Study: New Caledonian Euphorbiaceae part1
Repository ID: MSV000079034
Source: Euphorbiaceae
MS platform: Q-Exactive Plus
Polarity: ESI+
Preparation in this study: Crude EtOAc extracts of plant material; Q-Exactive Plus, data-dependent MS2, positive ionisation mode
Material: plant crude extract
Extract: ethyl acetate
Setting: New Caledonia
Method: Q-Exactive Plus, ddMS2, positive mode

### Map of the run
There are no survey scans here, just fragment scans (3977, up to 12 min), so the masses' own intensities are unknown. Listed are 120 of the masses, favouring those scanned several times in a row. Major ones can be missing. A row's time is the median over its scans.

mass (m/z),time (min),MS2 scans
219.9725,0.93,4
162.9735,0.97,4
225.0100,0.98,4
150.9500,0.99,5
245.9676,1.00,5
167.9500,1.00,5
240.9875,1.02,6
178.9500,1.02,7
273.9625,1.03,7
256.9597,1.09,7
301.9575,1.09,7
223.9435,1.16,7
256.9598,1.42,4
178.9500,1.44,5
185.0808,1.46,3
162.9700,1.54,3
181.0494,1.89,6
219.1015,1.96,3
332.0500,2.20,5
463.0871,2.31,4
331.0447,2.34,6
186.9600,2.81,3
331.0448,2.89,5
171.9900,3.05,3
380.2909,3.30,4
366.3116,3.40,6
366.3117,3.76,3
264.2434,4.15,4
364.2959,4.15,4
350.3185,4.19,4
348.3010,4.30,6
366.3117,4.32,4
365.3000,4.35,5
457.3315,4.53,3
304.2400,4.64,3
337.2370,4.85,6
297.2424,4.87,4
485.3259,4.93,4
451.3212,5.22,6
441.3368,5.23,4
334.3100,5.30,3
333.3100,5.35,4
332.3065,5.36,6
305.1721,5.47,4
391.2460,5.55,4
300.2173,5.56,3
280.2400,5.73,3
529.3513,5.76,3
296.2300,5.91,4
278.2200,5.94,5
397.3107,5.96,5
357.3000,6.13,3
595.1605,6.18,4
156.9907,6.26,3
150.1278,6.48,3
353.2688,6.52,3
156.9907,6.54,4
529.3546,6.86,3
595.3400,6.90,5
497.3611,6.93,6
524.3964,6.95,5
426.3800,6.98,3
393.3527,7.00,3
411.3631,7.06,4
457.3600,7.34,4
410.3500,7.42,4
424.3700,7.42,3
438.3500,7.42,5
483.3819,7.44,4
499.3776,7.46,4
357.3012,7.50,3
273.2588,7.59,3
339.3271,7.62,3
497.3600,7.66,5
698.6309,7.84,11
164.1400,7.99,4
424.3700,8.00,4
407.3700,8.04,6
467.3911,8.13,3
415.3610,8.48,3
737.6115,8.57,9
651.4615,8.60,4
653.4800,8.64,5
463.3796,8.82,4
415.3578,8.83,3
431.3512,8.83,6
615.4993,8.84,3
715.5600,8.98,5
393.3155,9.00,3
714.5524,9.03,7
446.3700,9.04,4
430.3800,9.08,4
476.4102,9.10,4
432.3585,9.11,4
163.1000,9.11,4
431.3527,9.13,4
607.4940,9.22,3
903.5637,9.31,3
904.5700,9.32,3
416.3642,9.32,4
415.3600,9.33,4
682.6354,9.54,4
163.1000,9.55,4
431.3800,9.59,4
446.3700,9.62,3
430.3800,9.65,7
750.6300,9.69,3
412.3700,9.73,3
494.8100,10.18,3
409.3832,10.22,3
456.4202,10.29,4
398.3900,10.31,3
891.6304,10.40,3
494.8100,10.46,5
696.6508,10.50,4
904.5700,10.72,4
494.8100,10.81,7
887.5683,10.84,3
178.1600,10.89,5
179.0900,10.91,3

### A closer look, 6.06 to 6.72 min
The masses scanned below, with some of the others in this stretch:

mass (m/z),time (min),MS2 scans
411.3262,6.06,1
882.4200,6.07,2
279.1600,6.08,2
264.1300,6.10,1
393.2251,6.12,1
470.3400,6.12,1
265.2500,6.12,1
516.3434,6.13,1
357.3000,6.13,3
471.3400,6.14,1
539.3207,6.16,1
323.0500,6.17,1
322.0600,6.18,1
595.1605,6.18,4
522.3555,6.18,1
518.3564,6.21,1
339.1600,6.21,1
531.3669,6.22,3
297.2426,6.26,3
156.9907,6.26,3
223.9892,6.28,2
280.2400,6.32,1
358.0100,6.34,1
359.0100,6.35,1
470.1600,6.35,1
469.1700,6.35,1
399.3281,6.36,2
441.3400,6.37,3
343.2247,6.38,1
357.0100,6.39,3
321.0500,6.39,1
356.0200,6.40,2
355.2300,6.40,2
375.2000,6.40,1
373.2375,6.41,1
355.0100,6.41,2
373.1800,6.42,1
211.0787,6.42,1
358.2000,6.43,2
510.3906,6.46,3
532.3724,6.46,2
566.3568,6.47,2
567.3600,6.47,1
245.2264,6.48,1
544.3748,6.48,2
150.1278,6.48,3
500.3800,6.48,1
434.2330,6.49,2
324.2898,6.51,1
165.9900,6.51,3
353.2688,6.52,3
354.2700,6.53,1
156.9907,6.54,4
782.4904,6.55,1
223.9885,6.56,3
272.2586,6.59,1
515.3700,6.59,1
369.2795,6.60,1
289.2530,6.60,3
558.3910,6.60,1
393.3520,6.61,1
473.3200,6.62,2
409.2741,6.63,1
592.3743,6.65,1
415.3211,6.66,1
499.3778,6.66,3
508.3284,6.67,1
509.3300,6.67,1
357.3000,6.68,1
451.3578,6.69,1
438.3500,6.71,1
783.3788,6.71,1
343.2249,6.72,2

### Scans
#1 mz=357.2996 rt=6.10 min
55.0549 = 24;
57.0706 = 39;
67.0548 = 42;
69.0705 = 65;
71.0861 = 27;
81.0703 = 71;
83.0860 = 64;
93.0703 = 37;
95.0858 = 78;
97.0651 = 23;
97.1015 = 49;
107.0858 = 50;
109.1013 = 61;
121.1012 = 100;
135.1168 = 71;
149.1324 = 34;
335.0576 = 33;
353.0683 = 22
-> Lipid MG 18:1 (C21H40O4, [M+H]+), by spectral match. The chain is known only by its carbons and double bonds. Belongs to monoacylglycerol.

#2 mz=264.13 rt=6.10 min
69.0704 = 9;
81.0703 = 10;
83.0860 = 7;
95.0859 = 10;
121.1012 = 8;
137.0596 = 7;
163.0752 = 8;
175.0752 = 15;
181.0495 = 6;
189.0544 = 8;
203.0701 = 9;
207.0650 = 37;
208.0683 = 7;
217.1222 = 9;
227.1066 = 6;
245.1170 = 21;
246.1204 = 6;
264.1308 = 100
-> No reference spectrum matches. No formula scored well.

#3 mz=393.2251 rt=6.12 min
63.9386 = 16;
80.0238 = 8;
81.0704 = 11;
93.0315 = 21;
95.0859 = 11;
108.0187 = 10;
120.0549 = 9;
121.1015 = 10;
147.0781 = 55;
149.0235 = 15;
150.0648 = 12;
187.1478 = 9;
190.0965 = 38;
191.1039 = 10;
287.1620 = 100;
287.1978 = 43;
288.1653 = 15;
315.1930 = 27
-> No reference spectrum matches. No formula scored well. Low-mass fragments fit 108.0187 C4H2N3O+, 95.0859 C7H11+, 81.0704 C6H9+, 80.0238 C3H2N3+.

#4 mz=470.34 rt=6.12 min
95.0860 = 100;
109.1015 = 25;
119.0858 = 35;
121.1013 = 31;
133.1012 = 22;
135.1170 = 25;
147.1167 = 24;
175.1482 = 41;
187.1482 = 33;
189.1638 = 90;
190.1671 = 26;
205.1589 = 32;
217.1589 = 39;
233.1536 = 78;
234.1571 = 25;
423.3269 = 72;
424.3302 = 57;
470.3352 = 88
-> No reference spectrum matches. No formula scored well. Low-mass fragments fit 119.0858 C9H11+, 109.1015 C8H13+, 95.0860 C7H11+.

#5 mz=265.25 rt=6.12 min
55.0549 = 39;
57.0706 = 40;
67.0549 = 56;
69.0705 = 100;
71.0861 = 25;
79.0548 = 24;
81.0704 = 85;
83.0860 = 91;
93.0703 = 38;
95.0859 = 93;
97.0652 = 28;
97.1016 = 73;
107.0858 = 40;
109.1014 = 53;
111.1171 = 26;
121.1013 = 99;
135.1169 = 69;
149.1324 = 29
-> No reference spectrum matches. No formula scored well. Low-mass fragments fit 71.0861 C5H11+, 57.0706 C4H9+, 55.0549 C4H7+.

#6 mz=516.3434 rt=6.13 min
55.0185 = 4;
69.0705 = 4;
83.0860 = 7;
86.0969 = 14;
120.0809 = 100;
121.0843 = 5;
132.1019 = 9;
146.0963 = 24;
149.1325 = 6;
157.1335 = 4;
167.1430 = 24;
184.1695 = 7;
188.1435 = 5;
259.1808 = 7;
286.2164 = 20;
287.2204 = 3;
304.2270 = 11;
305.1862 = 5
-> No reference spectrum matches. No formula scored well. Low-mass fragments fit 146.0963 C10H12N+, 132.1019 C6H14NO2+, 120.0809 C8H10N+, 86.0969 C5H12N+, 83.0860 C6H11+.

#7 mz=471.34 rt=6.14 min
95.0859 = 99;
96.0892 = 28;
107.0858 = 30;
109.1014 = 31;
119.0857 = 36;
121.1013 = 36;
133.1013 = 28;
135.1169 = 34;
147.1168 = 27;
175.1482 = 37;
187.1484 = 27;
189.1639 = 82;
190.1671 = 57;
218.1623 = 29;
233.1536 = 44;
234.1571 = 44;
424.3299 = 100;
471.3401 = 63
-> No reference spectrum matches. No formula scored well. Low-mass fragments fit 119.0857 C9H11+, 109.1014 C8H13+, 107.0858 C8H11+, 95.0859 C7H11+.

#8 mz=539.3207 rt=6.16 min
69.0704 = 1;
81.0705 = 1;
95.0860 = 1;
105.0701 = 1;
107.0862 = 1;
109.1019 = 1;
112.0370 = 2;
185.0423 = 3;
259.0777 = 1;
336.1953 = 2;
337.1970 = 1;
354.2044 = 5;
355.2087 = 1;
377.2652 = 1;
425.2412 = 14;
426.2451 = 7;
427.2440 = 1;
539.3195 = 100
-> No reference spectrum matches. No formula scored well. Low-mass fragments fit 81.0705 C6H9+, 69.0704 C5H9+.

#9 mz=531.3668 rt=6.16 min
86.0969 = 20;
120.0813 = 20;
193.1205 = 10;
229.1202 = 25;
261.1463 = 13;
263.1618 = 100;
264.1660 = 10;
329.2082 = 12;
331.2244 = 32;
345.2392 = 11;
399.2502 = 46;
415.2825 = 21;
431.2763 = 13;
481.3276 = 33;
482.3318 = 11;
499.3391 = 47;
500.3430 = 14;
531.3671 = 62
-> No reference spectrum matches. No formula scored well. Low-mass fragments fit 120.0813 C8H10N+, 86.0969 C5H12N+.

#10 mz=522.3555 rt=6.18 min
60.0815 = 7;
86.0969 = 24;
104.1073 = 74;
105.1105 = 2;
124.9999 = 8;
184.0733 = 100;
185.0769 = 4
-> lysophosphatidylcholine; LPC 18:1; C26H52NO7P; [M+H]+.

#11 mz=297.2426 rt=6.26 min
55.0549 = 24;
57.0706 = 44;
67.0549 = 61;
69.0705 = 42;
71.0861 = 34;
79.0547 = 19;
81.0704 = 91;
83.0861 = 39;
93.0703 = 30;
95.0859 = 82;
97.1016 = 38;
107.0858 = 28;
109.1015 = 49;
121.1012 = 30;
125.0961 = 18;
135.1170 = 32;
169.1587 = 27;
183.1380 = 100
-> C18H33O3+ fits the precursor's mass; [M+H]+ of C18H32O3. Structure not assigned.

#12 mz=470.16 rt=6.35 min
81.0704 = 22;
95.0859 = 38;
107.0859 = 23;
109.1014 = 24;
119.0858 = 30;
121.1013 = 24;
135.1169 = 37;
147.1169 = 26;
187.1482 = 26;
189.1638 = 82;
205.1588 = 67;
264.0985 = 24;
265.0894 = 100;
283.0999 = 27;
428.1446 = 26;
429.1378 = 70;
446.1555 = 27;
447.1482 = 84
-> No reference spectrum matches. No formula scored well. Low-mass fragments fit 119.0858 C9H11+, 109.1014 C8H13+, 107.0859 C8H11+, 95.0859 C7H11+, 81.0704 C6H9+.

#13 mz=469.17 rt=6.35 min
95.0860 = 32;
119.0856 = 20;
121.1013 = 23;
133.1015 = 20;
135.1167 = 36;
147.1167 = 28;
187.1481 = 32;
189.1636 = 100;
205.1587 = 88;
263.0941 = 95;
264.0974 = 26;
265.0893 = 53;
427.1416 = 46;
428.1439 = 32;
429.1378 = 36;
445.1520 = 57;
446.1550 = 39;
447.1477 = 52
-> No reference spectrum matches. No formula scored well. Low-mass fragments fit 119.0856 C9H11+, 95.0860 C7H11+.

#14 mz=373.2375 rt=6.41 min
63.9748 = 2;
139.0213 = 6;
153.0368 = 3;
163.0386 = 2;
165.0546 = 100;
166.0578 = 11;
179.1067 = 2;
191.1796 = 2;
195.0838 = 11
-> [M+H]+ of C23H32O4. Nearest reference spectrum LL-Z1272.Episilon, CC(=CCc1c(O)cc(C)c(C=O)c1O)CCC1(C)C(C)CCC(=O)C1C; the fit is partial, so an isomer is as likely. Compound class: Organic oxygen compounds > Organooxygen compounds.

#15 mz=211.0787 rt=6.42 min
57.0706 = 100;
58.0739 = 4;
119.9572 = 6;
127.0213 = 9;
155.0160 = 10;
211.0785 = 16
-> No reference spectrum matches. No formula scored well. Low-mass fragments fit 57.0706 C4H9+.

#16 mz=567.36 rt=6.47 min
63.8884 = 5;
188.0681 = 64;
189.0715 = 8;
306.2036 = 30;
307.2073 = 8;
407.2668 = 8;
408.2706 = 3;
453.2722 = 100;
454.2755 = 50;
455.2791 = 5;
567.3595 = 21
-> Ion C31H49N3NaO5+, likely [M+Na]+ of C31H49N3O5; structure open. The selected precursor is its M+1 isotope peak. Estimated probability 0.86.

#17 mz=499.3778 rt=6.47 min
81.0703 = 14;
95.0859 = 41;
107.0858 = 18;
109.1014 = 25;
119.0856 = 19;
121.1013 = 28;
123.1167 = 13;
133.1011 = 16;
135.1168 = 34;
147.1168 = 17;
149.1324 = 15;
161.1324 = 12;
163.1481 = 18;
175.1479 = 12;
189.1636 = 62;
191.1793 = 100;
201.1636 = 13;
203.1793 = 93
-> Level 2: Ursolic acid 3-acetate | C32H50O4 | [M+H]+ | C1CC2(C)C(CCC3(C)C2CC=C2C4C(C)C(C)CCC4(C(=O)O)CCC23C)C(C)(C)C1OC(C)=O The isomer Oleanolic acid 3-acetate (CC(=O)OC1CCC2(C)C(CCC3(C)C2CC=C2C4CC(C)(C)CCC4(C(=O)O)CCC23C)C1(C)C) fits about as well. Class: Lipids and lipid-like molecules > Prenol lipids.

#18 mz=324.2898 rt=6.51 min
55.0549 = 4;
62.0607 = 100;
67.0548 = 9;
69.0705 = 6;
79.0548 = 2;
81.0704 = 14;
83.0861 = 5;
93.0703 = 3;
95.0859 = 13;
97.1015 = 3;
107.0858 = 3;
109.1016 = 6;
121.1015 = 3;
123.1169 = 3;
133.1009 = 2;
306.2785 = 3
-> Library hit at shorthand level: NAE 18:2 | C20H37NO2 | [M+H]+. (N-acylethanolamine)

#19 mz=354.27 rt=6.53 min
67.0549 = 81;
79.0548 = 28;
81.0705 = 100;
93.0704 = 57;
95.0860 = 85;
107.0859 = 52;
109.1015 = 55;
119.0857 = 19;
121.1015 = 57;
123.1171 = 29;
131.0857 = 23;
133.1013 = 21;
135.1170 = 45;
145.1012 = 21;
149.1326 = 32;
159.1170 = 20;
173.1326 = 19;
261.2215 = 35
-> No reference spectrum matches. No formula scored well. Low-mass fragments fit 109.1015 C8H13+, 95.0860 C7H11+, 93.0704 C7H9+, 81.0705 C6H9+, 67.0549 C5H7+.

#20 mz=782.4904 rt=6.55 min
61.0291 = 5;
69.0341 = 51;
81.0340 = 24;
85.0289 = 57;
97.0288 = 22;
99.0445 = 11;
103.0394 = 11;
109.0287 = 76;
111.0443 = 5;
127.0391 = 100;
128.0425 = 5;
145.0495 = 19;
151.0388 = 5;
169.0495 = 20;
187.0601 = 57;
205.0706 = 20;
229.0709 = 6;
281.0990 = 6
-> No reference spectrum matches. No formula scored well. Low-mass fragments fit 127.0391 C6H7O3+, 109.0287 C6H5O2+, 85.0289 C4H5O2+, 81.0340 C5H5O+, 69.0341 C4H5O+.

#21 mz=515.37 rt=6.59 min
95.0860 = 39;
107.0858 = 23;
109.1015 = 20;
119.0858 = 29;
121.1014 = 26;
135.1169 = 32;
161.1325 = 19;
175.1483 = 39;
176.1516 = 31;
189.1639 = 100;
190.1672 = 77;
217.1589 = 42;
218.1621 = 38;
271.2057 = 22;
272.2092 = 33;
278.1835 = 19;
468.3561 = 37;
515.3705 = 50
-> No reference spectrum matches. No formula scored well. Low-mass fragments fit 161.1325 C12H17+, 119.0858 C9H11+, 109.1015 C8H13+, 107.0858 C8H11+, 95.0860 C7H11+.

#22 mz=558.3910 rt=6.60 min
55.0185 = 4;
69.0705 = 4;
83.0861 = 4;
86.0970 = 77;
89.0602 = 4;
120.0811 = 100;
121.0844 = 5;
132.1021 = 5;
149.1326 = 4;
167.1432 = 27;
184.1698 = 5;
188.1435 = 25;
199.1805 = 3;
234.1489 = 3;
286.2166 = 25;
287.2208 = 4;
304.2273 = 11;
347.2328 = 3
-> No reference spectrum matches. No formula scored well. Low-mass fragments fit 167.1432 C11H19O+, 132.1021 C6H14NO2+, 120.0811 C8H10N+, 86.0970 C5H12N+.

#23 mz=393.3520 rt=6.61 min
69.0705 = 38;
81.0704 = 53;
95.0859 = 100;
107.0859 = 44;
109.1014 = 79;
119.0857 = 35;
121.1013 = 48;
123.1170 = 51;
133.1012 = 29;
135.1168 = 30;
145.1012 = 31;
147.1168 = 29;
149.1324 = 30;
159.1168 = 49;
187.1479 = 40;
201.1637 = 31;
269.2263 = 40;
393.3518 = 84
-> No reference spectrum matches. No formula scored well. Low-mass fragments fit 159.1168 C12H15+, 109.1014 C8H13+, 107.0859 C8H11+, 95.0859 C7H11+, 81.0704 C6H9+.

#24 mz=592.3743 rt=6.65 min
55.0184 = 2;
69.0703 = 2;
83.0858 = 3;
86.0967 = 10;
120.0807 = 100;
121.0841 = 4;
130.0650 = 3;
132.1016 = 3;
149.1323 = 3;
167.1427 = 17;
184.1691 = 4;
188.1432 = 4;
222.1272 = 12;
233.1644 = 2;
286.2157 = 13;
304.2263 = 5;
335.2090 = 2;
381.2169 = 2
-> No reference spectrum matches. No formula scored well. Low-mass fragments fit 120.0807 C8H10N+, 86.0967 C5H12N+.

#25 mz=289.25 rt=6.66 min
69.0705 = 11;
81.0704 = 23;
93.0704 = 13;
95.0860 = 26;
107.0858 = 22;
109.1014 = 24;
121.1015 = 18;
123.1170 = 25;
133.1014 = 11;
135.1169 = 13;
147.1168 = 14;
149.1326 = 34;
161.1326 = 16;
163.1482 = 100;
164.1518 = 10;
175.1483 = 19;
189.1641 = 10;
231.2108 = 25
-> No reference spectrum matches. No formula scored well. Low-mass fragments fit 109.1014 C8H13+, 95.0860 C7H11+, 81.0704 C6H9+, 69.0705 C5H9+.

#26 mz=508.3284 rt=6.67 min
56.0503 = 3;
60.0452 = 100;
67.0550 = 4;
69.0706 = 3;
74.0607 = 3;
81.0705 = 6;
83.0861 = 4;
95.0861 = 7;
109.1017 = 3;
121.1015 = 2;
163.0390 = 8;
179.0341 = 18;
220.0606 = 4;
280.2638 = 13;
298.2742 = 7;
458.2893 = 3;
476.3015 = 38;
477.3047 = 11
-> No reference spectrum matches. No formula scored well. Low-mass fragments fit 95.0861 C7H11+, 81.0705 C6H9+, 60.0452 C2H6NO+.

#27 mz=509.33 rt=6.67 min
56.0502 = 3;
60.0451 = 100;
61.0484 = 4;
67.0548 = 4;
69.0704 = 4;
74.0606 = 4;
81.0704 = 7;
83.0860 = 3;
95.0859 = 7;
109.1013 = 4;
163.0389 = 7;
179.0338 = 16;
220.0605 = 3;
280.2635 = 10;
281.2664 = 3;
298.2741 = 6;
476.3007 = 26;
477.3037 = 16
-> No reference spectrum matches. No formula scored well. Low-mass fragments fit 95.0859 C7H11+, 81.0704 C6H9+, 60.0451 C2H6NO+.

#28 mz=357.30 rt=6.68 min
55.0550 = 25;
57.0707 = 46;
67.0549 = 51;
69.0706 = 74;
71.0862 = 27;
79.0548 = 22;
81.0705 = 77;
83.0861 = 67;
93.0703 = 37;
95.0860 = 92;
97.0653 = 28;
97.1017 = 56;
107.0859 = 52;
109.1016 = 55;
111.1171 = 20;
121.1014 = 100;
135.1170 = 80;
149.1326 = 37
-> C21H40O4, seen as [M+H]+: MG 18:1. Belongs to monoacylglycerol.

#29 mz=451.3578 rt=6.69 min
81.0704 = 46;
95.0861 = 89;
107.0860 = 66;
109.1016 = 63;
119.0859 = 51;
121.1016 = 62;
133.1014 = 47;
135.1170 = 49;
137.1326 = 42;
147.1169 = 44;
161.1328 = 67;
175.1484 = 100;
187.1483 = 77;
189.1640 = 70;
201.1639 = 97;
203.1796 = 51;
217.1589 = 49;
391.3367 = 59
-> Assigned product ions: 201.1639 C15H21+, 175.1484 C13H19+. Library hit: methyl betulonate; C31H48O3; [M+H-H2O]+; C=C(C)C1CCC2(C(=O)OC)CCC3(C)C(CCC4C5(C)CCC(=O)C(C)(C)C5CCC43C)C12. Class: Prenol lipids.

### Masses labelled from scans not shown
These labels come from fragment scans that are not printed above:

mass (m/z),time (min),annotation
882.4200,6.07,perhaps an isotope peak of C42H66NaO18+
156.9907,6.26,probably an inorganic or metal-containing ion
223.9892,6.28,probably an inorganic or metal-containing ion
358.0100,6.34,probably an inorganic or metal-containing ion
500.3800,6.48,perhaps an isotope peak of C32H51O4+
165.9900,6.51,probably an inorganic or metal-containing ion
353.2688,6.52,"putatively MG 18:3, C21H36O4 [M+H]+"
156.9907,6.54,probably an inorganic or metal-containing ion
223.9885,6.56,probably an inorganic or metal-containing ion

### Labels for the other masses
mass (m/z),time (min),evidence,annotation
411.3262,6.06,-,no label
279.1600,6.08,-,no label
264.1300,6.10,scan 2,no label
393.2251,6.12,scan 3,no label
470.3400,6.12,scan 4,no label
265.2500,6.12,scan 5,no label
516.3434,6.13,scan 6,no label
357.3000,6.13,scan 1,"putatively MG 18:1, C21H40O4 [M+H]+"
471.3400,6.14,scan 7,no label
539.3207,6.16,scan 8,no label
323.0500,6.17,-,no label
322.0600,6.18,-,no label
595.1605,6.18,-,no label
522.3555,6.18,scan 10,"LPC 18:1, C26H52NO7P [M+H]+"
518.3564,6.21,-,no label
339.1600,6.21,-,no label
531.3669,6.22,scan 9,no label
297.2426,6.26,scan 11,probably C18H32O3 [M+H]+
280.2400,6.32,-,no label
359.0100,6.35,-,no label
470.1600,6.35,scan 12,no label
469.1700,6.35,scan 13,no label
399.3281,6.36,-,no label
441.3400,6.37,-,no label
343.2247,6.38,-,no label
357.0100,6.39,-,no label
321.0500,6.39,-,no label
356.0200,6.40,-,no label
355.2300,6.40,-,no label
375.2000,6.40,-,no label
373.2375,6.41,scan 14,"tentatively LL-Z1272.Episilon or an isomer, C23H32O4 [M+H]+"
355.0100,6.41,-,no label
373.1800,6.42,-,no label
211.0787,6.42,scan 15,no label
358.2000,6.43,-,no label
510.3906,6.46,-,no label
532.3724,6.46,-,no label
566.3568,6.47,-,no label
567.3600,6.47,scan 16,perhaps an isotope peak of C31H49N3NaO5+
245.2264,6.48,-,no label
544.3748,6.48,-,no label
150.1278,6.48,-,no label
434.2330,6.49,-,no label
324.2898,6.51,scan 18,"putatively NAE 18:2, C20H37NO2 [M+H]+"
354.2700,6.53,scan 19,no label
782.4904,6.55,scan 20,no label
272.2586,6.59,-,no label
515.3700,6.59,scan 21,no label
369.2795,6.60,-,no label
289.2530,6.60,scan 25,no label
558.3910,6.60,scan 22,no label
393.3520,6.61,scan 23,no label
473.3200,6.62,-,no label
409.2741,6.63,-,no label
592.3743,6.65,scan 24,no label
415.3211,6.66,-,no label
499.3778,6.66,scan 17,"putatively Ursolic acid 3-acetate or an isomer, C32H50O4 [M+H]+"
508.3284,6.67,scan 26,no label
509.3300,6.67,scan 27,no label
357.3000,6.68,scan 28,"putatively MG 18:1, C21H40O4 [M+H]+"
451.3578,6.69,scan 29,"putatively methyl betulonate, C31H48O3 [M+H-H2O]+"
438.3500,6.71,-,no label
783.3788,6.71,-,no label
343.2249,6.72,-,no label